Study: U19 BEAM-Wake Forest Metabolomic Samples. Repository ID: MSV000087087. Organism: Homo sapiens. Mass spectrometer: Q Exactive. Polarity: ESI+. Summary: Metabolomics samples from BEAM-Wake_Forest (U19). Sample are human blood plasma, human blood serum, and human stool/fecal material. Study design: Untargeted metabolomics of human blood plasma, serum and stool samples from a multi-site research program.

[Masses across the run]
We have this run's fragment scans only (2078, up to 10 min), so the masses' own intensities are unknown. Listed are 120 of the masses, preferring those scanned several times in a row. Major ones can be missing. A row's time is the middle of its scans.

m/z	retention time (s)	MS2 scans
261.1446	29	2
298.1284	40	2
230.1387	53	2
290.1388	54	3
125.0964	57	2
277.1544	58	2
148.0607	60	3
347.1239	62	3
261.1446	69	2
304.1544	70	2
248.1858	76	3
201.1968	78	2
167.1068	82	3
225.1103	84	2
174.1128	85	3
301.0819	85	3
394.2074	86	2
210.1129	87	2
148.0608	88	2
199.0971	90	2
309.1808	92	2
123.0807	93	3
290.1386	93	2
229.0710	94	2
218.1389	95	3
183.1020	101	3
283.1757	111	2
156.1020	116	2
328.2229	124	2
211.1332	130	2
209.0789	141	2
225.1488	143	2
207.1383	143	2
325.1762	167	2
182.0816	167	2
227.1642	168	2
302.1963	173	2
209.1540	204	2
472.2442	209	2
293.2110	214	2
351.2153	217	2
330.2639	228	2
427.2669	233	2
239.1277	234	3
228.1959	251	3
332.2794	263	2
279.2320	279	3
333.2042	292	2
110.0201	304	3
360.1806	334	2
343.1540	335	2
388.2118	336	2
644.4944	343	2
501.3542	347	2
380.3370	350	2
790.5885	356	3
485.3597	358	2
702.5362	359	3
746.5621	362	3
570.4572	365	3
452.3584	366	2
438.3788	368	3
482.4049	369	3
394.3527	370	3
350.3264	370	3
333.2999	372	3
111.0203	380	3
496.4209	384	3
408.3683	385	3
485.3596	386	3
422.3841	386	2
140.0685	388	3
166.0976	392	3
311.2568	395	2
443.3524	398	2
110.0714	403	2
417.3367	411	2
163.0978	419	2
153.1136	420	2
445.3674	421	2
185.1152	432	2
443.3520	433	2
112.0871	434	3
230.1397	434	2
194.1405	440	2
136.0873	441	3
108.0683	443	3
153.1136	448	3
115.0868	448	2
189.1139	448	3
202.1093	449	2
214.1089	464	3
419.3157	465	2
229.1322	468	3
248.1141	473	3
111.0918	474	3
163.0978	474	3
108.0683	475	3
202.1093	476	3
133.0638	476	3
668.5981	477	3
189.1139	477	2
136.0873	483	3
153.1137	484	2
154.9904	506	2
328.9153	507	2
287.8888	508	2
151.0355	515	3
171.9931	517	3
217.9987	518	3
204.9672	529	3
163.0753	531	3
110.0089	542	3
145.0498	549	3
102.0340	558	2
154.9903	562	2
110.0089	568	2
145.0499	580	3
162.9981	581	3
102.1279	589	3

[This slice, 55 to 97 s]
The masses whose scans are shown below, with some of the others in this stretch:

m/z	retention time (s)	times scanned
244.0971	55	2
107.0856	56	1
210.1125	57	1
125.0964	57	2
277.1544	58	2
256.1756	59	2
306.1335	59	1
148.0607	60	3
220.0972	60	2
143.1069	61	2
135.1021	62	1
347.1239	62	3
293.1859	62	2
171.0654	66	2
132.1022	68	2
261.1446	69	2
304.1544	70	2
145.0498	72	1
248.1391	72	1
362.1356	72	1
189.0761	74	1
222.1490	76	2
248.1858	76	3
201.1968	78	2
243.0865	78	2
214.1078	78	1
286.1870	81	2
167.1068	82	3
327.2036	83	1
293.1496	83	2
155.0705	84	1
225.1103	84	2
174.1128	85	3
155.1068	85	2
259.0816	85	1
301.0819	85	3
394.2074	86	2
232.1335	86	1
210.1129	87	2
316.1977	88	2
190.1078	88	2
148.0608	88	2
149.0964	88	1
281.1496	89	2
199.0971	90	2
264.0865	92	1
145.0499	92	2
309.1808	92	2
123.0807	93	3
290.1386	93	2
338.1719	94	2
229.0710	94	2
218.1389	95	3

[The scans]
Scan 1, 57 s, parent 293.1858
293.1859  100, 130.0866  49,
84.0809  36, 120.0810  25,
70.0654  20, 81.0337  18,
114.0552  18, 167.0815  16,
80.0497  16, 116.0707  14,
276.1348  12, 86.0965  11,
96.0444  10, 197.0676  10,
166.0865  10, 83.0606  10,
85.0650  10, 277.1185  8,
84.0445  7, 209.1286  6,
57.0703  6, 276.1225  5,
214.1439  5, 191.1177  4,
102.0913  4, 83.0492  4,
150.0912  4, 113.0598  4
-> Ion formula probably C16H25N2O3+.
Annotated peaks:
57.0703 C4H9+
70.0654 C4H8N+
80.0497 C5H6N+
81.0337 C5H5O+
83.0492 C5H7O+
83.0606 C4H7N2+
84.0445 C4H6NO+
84.0809 C5H10N+
85.0650 C5H9O+
86.0965 C5H12N+
96.0444 C5H6NO+
102.0913 C5H12NO+
113.0598 C6H9O2+
114.0552 C5H8NO2+
116.0707 C5H10NO2+
120.0810 C8H10N+
130.0866 C6H12NO2+
150.0912 C9H12NO+
166.0865 C9H12NO2+
167.0815 C8H11N2O2+
191.1177 C11H15N2O+
209.1286 C11H17N2O2+ (C5H8O lost)
214.1439 C11H20NO3+ (C5H5N lost)
293.1859 C16H25N2O3+ (precursor)

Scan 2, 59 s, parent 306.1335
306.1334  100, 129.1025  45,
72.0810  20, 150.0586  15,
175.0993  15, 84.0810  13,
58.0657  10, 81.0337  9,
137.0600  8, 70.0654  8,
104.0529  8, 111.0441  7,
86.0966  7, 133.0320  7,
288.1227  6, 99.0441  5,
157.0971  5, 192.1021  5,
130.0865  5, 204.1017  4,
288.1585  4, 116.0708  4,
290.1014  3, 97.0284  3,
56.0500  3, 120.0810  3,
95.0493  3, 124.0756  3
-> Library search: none. No confident formula. Mass differences fit H2O to 288.1227. Small ions: 157.0971 C7H13N2O2+, 130.0865 C6H12NO2+, 129.1025 C6H13N2O+, 124.0756 C7H10NO+, 120.0810 C8H10N+, 116.0708 C5H10NO2+, 111.0441 C6H7O2+, 99.0441 C5H7O2+, 97.0284 C5H5O2+, 95.0493 C6H7O+, 86.0966 C5H12N+, 84.0810 C5H10N+, 81.0337 C5H5O+, 72.0810 C4H10N+, 70.0654 C4H8N+, 58.0657 C3H8N+, 56.0500 C3H6N+.

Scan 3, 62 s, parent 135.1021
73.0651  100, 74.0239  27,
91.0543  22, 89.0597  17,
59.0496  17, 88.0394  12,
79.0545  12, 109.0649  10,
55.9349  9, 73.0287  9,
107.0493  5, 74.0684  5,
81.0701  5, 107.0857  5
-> [M+H]+ of C6H14O3, probably 2-(2-Ethoxyethoxy)ethanol, CCOCCOCCO. Likely class: Organooxygen compounds.
Annotated peaks:
59.0496 C3H7O+ (C3H8O2 lost)
73.0287 C3H5O2+
73.0651 C4H9O+ (*CCOCC)
81.0701 C6H9+ (3 H2O lost)
89.0597 C4H9O2+ (C2H6O lost)
Candidates for C6H14O3 [M+H]+, with the chance of each:
2-(2-Ethoxyethoxy)ethanol, CCOCCOCCO 0.80
not listed 0.20

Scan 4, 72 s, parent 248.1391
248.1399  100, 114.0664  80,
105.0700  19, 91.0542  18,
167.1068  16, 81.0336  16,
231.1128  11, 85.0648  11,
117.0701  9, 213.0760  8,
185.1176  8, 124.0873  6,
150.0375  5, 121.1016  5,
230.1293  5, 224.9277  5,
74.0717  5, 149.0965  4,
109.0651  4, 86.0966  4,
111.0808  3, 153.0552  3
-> Likely formula C13H17N3O2 ([M+H]+, ion C13H18N3O2+).
Annotated peaks:
81.0336 C5H5O+
85.0648 C5H9O+
86.0966 C5H12N+
91.0542 C7H7+
105.0700 C8H9+
109.0651 C7H9O+
111.0808 C7H11O+
114.0664 C4H8N3O+
117.0701 C9H9+
121.1016 C9H13+
124.0873 C6H10N3+
149.0965 C10H13O+ (C3H5N3O lost)
167.1068 C10H15O2+ (C3H3N3 lost)
230.1293 C13H16N3O+ (H2O lost)
231.1128 C13H15N2O2+ (NH3 lost)
248.1399 C13H18N3O2+ (precursor)

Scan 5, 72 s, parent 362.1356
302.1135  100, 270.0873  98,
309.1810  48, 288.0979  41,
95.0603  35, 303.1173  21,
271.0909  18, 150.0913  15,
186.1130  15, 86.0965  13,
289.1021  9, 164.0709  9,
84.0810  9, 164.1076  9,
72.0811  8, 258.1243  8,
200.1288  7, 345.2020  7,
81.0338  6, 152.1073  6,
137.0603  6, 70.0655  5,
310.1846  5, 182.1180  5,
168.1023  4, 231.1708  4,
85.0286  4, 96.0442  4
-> Likely formula C17H19N3O6 ([M+H]+, ion C17H20N3O6+).
Annotated peaks:
70.0655 C4H8N+
72.0811 C4H10N+
81.0338 C5H5O+
84.0810 C5H10N+
85.0286 C4H5O2+
86.0965 C5H12N+
95.0603 C5H7N2+
96.0442 C5H6NO+
137.0603 C8H9O2+
150.0913 C9H12NO+
152.1073 C9H14NO+
164.0709 C9H10NO2+
164.1076 C10H14NO+
168.1023 C9H14NO2+
182.1180 C10H16NO2+
186.1130 C9H16NO3+
258.1243 C14H16N3O2+
270.0873 C14H12N3O3+ (C3H8O3 lost)
288.0979 C14H14N3O4+ (C3H6O2 lost)
302.1135 C15H16N3O4+ (C2H4O2 lost)
Candidates for C17H19N3O6 [M+H]+, with the chance of each:
CON=C(C)c1cccc(Oc2nc(OC)cc(OC)n2)c1C(=O)OC 0.18
COC(=O)CC1(C(=O)OC)NC(c2cccnc2)C2C(=O)N(C)C(=O)C21 0.03
not listed 0.79

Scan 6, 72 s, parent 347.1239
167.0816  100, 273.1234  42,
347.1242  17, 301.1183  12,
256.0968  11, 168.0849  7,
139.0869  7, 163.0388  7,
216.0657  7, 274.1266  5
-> Likely formula C17H18N2O6 ([M+H]+, ion C17H19N2O6+).
Annotated peaks:
139.0869 C7H11N2O+
163.0388 C9H7O3+
167.0816 C8H11N2O2+
216.0657 C12H10NO3+
256.0968 C15H14NO3+ (C2H5NO3 lost)
273.1234 C15H17N2O3+ (C2H2O3 lost)
301.1183 C16H17N2O4+ (CH2O2 lost)
347.1242 C17H19N2O6+ (precursor)

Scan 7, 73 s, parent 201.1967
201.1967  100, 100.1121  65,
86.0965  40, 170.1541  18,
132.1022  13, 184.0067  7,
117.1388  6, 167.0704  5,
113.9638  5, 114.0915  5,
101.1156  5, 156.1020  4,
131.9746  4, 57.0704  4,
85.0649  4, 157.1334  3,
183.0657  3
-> Likely formula C11H24N2O ([M+H]+, ion C11H25N2O+).
Annotated peaks:
57.0704 C4H9+
85.0649 C5H9O+
86.0965 C5H12N+
100.1121 C6H14N+
114.0915 C6H12NO+ (C5H13N lost)
117.1388 C6H17N2+ (C5H8O lost)
157.1334 C8H17N2O+ (C3H8 lost)
170.1541 C10H20NO+ (CH5N lost)
201.1967 C11H25N2O+ (precursor)
Candidates for C11H24N2O [M+H]+, with the chance of each:
CCCCC(=O)NCCCCCNC (in silico) 0.07
3-methyl-N-[5-(methylamino)pentyl]butanamide, CNCCCCCNC(=O)CC(C)C 0.04
not listed 0.89

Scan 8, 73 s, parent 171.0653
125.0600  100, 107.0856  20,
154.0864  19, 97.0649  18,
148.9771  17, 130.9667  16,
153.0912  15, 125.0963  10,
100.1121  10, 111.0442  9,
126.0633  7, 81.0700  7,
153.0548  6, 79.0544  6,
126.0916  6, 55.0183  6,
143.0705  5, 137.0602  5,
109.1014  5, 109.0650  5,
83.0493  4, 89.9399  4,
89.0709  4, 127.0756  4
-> Likely formula C8H10O4 ([M+H]+, ion C8H11O4+).
Annotated peaks:
55.0183 C3H3O+
79.0544 C6H7+ (C2H4O4 lost)
81.0700 C6H9+ (C2H2O4 lost)
83.0493 C5H7O+ (C3H4O3 lost)
97.0649 C6H9O+ (C2H2O3 lost)
109.0650 C7H9O+ (CH2O3 lost)
111.0442 C6H7O2+ (C2H4O2 lost)
125.0600 C7H9O2+ (CH2O2 lost)
127.0756 C7H11O2+ (CO2 lost)
143.0705 C7H11O3+ (CO lost)
153.0548 C8H9O3+ (H2O lost)

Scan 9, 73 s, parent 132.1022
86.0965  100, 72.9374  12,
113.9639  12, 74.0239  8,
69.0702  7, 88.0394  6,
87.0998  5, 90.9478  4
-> Ion formula C6H14NO2+; adduct and structure open. Possibly formed in the source.
Annotated peaks:
69.0702 C5H9+ (CH5NO2 lost)
74.0239 C2H4NO2+ (C4H10 lost)
86.0965 C5H12N+ (CH2O2 lost)
88.0394 C3H6NO2+ (C3H8 lost)

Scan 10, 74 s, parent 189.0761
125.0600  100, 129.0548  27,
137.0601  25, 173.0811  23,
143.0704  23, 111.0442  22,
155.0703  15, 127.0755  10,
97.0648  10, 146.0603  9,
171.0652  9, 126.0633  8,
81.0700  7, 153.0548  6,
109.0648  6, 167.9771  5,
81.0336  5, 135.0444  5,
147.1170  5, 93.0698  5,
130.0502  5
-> Ion formula C8H13O5+; adduct and structure open.
Annotated peaks:
81.0336 C5H5O+
81.0700 C6H9+
93.0698 C7H9+ (CH4O5 lost)
97.0648 C6H9O+ (C2H4O4 lost)
109.0648 C7H9O+ (CH4O4 lost)
111.0442 C6H7O2+ (C2H6O3 lost)
125.0600 C7H9O2+ (CH2O2 + H2O lost)
127.0755 C7H11O2+ (CH2O3 lost)
129.0548 C6H9O3+ (C2H4O2 lost)
135.0444 C8H7O2+ (3 H2O lost)
143.0704 C7H11O3+ (CH2O2 lost)
153.0548 C8H9O3+ (2 H2O lost)
171.0652 C8H11O4+ (H2O lost)

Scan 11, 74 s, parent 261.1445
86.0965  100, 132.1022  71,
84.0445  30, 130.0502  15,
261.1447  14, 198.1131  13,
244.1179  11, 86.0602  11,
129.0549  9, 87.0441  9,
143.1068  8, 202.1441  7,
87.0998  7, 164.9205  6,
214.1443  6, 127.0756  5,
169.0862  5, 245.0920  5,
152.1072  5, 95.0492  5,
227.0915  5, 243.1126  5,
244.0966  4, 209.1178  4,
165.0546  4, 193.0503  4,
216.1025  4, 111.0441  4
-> Level 3: C11H20N2O5 | [M+H]+ | gamma-Glutamylleucine or isomer | O=C(O)C(N)CCC(O)=NC(CC(C)C)C(=O)O.
Annotated peaks:
84.0445 C4H6NO+
86.0602 C4H8NO+
86.0965 C5H12N+
130.0502 C5H8NO3+
132.1022 C6H14NO2+
152.1072 C9H14NO+
169.0862 C9H13O3+ (C2H8N2O2 lost)
198.1131 C10H16NO3+ (CH5NO2 lost)
244.1179 C11H18NO5+ (NH3 lost)
261.1447 C11H21N2O5+ (precursor)

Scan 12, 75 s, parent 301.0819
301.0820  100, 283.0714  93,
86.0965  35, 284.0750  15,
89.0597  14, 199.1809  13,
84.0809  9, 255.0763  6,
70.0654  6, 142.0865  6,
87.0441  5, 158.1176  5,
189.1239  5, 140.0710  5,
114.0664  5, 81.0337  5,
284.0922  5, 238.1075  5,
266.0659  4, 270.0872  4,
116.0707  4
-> Likely formula C15H12N2O5 ([M+H]+, ion C15H13N2O5+).
Annotated peaks:
81.0337 C5H5O+
87.0441 C4H7O2+
255.0763 C14H11N2O3+ (CH2O2 lost)
283.0714 C15H11N2O4+ (H2O lost)
301.0820 C15H13N2O5+ (precursor)
Candidates for C15H12N2O5 [M+H]+, with the chance of each:
CN(C)c1ccc2nc3c(C(=O)O)cc(=O)c(O)c-3oc2c1 0.44
not listed 0.56

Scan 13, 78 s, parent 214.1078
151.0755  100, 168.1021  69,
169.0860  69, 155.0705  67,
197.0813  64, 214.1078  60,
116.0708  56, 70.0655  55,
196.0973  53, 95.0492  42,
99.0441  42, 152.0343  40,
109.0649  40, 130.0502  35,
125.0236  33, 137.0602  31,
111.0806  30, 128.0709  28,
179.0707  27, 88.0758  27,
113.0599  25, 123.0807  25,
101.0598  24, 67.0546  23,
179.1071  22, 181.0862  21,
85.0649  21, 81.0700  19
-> Ion formula C10H16NO4+; adduct and structure open.
Annotated peaks:
67.0546 C5H7+
70.0655 C4H8N+
81.0700 C6H9+
85.0649 C5H9O+
88.0758 C4H10NO+
95.0492 C6H7O+
99.0441 C5H7O2+
101.0598 C5H9O2+
109.0649 C7H9O+
111.0806 C7H11O+
113.0599 C6H9O2+
116.0708 C5H10NO2+ (C5H6O2 lost)
123.0807 C8H11O+ (C2H5NO3 lost)
125.0236 C6H5O3+ (C4H11NO lost)
128.0709 C6H10NO2+ (C4H6O2 lost)
130.0502 C5H8NO3+ (C5H8O lost)
137.0602 C8H9O2+ (C2H7NO2 lost)
151.0755 C9H11O2+ (CH5NO2 lost)
152.0343 C7H6NO3+
155.0705 C8H11O3+ (C2H5NO lost)
168.1021 C9H14NO2+ (CH2O2 lost)
169.0860 C9H13O3+ (CH3NO lost)
179.0707 C10H11O3+ (H2O + NH3 lost)
196.0973 C10H14NO3+ (H2O lost)
197.0813 C10H13O4+ (NH3 lost)
214.1078 C10H16NO4+ (precursor)

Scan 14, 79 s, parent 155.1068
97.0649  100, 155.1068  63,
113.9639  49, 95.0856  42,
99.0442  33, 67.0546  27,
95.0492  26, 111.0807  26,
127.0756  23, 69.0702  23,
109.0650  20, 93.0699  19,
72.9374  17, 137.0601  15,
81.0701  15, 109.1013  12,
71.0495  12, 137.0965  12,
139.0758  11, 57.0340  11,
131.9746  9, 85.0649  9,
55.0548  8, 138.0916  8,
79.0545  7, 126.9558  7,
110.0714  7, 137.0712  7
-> Likely formula C9H14O2 ([M+H]+, ion C9H15O2+).
Annotated peaks:
55.0548 C4H7+
57.0340 C3H5O+ (C6H10O lost)
67.0546 C5H7+ (C4H8O2 lost)
69.0702 C5H9+ (C4H6O2 lost)
71.0495 C4H7O+ (C5H8O lost)
79.0545 C6H7+ (C3H8O2 lost)
81.0701 C6H9+ (C3H6O2 lost)
85.0649 C5H9O+ (C4H6O lost)
93.0699 C7H9+ (C2H6O2 lost)
95.0492 C6H7O+ (C3H8O lost)
95.0856 C7H11+ (C2H4O2 lost)
97.0649 C6H9O+ (C3H6O lost)
99.0442 C5H7O2+ (C4H8 lost)
109.0650 C7H9O+ (C2H6O lost)
109.1013 C8H13+ (CH2O2 lost)
111.0807 C7H11O+ (C2H4O lost)
127.0756 C7H11O2+ (C2H4 lost)
137.0965 C9H13O+ (H2O lost)
139.0758 C8H11O2+ (CH4 lost)
155.1068 C9H15O2+ (precursor)
Candidates for C9H14O2 [M+H]+, with the chance of each:
4-methyloct-3-ene-2,7-dione, CC(=O)C=C(C)CCC(C)=O 0.06
3-methyloct-3-ene-2,7-dione, CC(=O)CCC=C(C)C(C)=O 0.06
not listed 0.88

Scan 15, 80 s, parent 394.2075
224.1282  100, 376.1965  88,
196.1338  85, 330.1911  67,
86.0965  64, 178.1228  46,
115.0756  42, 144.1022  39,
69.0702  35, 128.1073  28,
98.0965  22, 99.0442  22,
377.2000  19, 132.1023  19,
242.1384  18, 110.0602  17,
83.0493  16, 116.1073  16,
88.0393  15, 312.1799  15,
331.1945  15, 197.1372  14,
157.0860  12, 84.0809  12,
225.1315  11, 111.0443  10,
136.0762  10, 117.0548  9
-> Likely formula C17H31NO9 ([M+H]+, ion C17H32NO9+).
Annotated peaks:
69.0702 C5H9+
83.0493 C5H7O+
84.0809 C5H10N+
86.0965 C5H12N+
88.0393 C3H6NO2+
98.0965 C6H12N+
99.0442 C5H7O2+
110.0602 C6H8NO+
111.0443 C6H7O2+
115.0756 C6H11O2+
116.1073 C6H14NO+
117.0548 C5H9O3+
128.1073 C7H14NO+
132.1023 C6H14NO2+
136.0762 C8H10NO+
144.1022 C7H14NO2+
157.0860 C8H13O3+
178.1228 C11H16NO+
196.1338 C11H18NO2+
242.1384 C12H20NO4+
312.1799 C16H26NO5+
330.1911 C16H28NO6+ (CH2O2 + H2O lost)
376.1965 C17H30NO8+ (H2O lost)

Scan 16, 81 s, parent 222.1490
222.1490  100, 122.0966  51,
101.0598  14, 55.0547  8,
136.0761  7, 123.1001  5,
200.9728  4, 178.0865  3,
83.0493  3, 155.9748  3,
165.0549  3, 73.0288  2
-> Ion formula C13H20NO2+; adduct and structure open.
Annotated peaks:
55.0547 C4H7+
73.0288 C3H5O2+
83.0493 C5H7O+
101.0598 C5H9O2+
122.0966 C8H12N+
136.0761 C8H10NO+ (C5H10O lost)
178.0865 C10H12NO2+ (C3H8 lost)
222.1490 C13H20NO2+ (precursor)

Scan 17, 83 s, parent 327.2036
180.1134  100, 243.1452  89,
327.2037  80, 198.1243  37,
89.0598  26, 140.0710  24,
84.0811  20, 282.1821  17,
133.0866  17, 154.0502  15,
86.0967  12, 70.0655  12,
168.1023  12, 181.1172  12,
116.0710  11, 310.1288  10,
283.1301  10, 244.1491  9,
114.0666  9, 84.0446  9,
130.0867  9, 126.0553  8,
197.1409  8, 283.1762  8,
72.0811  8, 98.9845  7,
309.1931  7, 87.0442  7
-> Ion formula probably C15H27N4O4+. This scan alone may not settle the call.
Annotated peaks:
70.0655 C4H8N+
72.0811 C4H10N+
84.0446 C4H6NO+
84.0811 C5H10N+
86.0967 C5H12N+
87.0442 C4H7O2+
114.0666 C4H8N3O+
116.0710 C5H10NO2+
126.0553 C6H8NO2+
130.0867 C6H12NO2+
140.0710 C7H10NO2+
154.0502 C7H8NO3+
168.1023 C9H14NO2+
180.1134 C9H14N3O+
197.1409 C9H17N4O+
198.1243 C9H16N3O2+
243.1452 C10H19N4O3+ (C5H8O lost)
282.1821 C14H24N3O3+ (CH3NO lost)
283.1762 C13H23N4O3+ (C2H4O lost)
309.1931 C15H25N4O3+ (H2O lost)
327.2037 C15H27N4O4+ (precursor)

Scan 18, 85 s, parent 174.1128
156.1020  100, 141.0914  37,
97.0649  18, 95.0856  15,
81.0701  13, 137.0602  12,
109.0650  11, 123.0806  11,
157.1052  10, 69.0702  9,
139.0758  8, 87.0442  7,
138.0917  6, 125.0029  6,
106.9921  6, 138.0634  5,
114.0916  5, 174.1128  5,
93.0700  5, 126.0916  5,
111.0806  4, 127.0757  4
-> Ion formula C8H16NO3+; adduct and structure open.
Annotated peaks:
69.0702 C5H9+
81.0701 C6H9+ (C2H7NO3 lost)
87.0442 C4H7O2+ (C4H9NO lost)
93.0700 C7H9+
95.0856 C7H11+ (CH5NO3 lost)
97.0649 C6H9O+ (C2H7NO2 lost)
109.0650 C7H9O+
111.0806 C7H11O+ (CH5NO2 lost)
114.0916 C6H12NO+ (C2H4O2 lost)
126.0916 C7H12NO+ (CH4O2 lost)
127.0757 C7H11O2+ (CH5NO lost)
138.0917 C8H12NO+ (2 H2O lost)
139.0758 C8H11O2+ (H2O + NH3 lost)
156.1020 C8H14NO2+ (H2O lost)
174.1128 C8H16NO3+ (precursor)

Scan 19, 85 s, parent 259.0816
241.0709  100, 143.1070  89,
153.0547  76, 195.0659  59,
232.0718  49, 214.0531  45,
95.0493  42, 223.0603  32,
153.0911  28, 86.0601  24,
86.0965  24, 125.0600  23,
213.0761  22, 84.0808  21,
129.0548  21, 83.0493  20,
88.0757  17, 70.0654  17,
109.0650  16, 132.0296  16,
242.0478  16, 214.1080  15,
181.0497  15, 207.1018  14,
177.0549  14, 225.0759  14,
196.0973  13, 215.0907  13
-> Formula only (level 4): C11H14O7, [M+H]+.
Annotated peaks:
83.0493 C5H7O+
95.0493 C6H7O+
109.0650 C7H9O+
125.0600 C7H9O2+
129.0548 C6H9O3+
143.1070 C8H15O2+
153.0547 C8H9O3+
153.0911 C9H13O2+
177.0549 C10H9O3+
181.0497 C9H9O4+ (C2H6O3 lost)
195.0659 C10H11O4+ (CH2O2 + H2O lost)
213.0761 C10H13O5+ (CH2O2 lost)
223.0603 C11H11O5+ (2 H2O lost)
241.0709 C11H13O6+ (H2O lost)

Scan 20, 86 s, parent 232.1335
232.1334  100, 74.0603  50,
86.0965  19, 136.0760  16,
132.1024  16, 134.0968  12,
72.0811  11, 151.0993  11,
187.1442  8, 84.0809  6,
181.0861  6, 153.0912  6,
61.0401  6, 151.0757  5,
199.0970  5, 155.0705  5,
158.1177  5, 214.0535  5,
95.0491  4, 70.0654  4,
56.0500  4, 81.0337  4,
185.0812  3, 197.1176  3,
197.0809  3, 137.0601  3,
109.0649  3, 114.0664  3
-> Ion formula C14H18NO2+; adduct and structure open.
Annotated peaks:
56.0500 C3H6N+
70.0654 C4H8N+
72.0811 C4H10N+
74.0603 C3H8NO+
81.0337 C5H5O+
84.0809 C5H10N+
86.0965 C5H12N+
95.0491 C6H7O+
109.0649 C7H9O+
132.1024 C6H14NO2+
134.0968 C9H12N+ (C5H6O2 lost)
136.0760 C8H10NO+ (C6H8O lost)
137.0601 C8H9O2+ (C6H9N lost)
151.0757 C9H11O2+ (C5H7N lost)
151.0993 C9H13NO+•
153.0912 C9H13O2+ (C5H5N lost)
232.1334 C14H18NO2+ (precursor)

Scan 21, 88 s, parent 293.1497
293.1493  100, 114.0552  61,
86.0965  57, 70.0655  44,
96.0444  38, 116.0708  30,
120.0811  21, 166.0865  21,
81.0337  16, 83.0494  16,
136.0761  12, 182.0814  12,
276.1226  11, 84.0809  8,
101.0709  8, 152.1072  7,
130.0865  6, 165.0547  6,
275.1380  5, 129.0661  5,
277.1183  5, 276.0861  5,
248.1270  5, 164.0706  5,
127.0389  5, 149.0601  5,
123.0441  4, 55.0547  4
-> Ion formula probably C15H21N2O4+.
Annotated peaks:
55.0547 C4H7+
70.0655 C4H8N+
81.0337 C5H5O+
83.0494 C5H7O+
84.0809 C5H10N+
86.0965 C5H12N+
96.0444 C5H6NO+
101.0709 C4H9N2O+
114.0552 C5H8NO2+
116.0708 C5H10NO2+
120.0811 C8H10N+
123.0441 C7H7O2+
127.0389 C6H7O3+
129.0661 C5H9N2O2+
130.0865 C6H12NO2+
136.0761 C8H10NO+
149.0601 C9H9O2+
152.1072 C9H14NO+
164.0706 C9H10NO2+
165.0547 C9H9O3+
166.0865 C9H12NO2+
182.0814 C9H12NO3+
276.1226 C15H18NO4+ (NH3 lost)
277.1183 C14H17N2O4+ (CH4 lost)
293.1493 C15H21N2O4+ (precursor)

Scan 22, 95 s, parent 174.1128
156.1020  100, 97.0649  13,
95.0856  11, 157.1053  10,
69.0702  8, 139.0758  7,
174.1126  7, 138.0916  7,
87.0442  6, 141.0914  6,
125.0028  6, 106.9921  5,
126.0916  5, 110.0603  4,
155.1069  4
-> Ion formula C8H16NO3+; adduct and structure open.
Annotated peaks:
69.0702 C5H9+
87.0442 C4H7O2+ (C4H9NO lost)
95.0856 C7H11+ (CH5NO3 lost)
97.0649 C6H9O+ (C2H7NO2 lost)
110.0603 C6H8NO+
126.0916 C7H12NO+ (CH4O2 lost)
138.0916 C8H12NO+ (2 H2O lost)
139.0758 C8H11O2+ (H2O + NH3 lost)
156.1020 C8H14NO2+ (H2O lost)
174.1126 C8H16NO3+ (precursor)

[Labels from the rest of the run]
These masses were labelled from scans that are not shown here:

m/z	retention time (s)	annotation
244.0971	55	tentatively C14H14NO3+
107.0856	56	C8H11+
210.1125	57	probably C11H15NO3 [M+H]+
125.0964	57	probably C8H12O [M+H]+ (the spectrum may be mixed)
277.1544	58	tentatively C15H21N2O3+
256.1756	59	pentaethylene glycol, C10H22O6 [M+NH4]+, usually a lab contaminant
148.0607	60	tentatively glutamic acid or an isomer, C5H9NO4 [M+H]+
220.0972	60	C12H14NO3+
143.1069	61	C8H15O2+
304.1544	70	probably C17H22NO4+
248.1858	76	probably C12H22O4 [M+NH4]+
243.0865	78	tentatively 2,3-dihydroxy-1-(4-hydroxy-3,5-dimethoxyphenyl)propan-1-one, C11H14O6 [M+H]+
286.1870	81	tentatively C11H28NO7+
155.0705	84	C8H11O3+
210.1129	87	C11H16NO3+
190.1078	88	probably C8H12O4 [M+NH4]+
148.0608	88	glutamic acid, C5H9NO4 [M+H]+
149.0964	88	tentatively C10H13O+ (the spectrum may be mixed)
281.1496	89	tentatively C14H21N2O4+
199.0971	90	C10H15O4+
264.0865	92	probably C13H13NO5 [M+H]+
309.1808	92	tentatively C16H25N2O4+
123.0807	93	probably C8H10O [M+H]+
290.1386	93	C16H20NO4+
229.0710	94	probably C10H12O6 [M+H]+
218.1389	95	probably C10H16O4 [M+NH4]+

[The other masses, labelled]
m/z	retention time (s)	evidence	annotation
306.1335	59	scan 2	unlabelled
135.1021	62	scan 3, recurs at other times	likely 2-(2-Ethoxyethoxy)ethanol, C6H14O3 [M+H]+, usually a lab contaminant (perhaps background, or a peak's tail)
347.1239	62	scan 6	probably C17H18N2O6 [M+H]+
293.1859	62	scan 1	tentatively C16H25N2O3+
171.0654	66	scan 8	probably C8H10O4 [M+H]+
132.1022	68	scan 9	C6H14NO2+
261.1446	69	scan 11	tentatively gamma-Glutamylleucine or an isomer, C11H20N2O5 [M+H]+
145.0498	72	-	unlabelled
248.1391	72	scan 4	probably C13H17N3O2 [M+H]+
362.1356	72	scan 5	probably C17H19N3O6 [M+H]+
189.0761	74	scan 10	C8H13O5+
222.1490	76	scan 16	C13H20NO2+
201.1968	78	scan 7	probably C11H24N2O [M+H]+
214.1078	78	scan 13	C10H16NO4+
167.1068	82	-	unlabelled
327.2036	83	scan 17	tentatively C15H27N4O4+
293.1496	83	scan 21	tentatively C15H21N2O4+
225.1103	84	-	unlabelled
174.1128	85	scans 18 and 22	C8H16NO3+
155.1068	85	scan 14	probably C9H14O2 [M+H]+
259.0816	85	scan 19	probably C11H14O7 [M+H]+
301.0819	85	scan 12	probably C15H12N2O5 [M+H]+
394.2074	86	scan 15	probably C17H31NO9 [M+H]+
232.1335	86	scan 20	C14H18NO2+
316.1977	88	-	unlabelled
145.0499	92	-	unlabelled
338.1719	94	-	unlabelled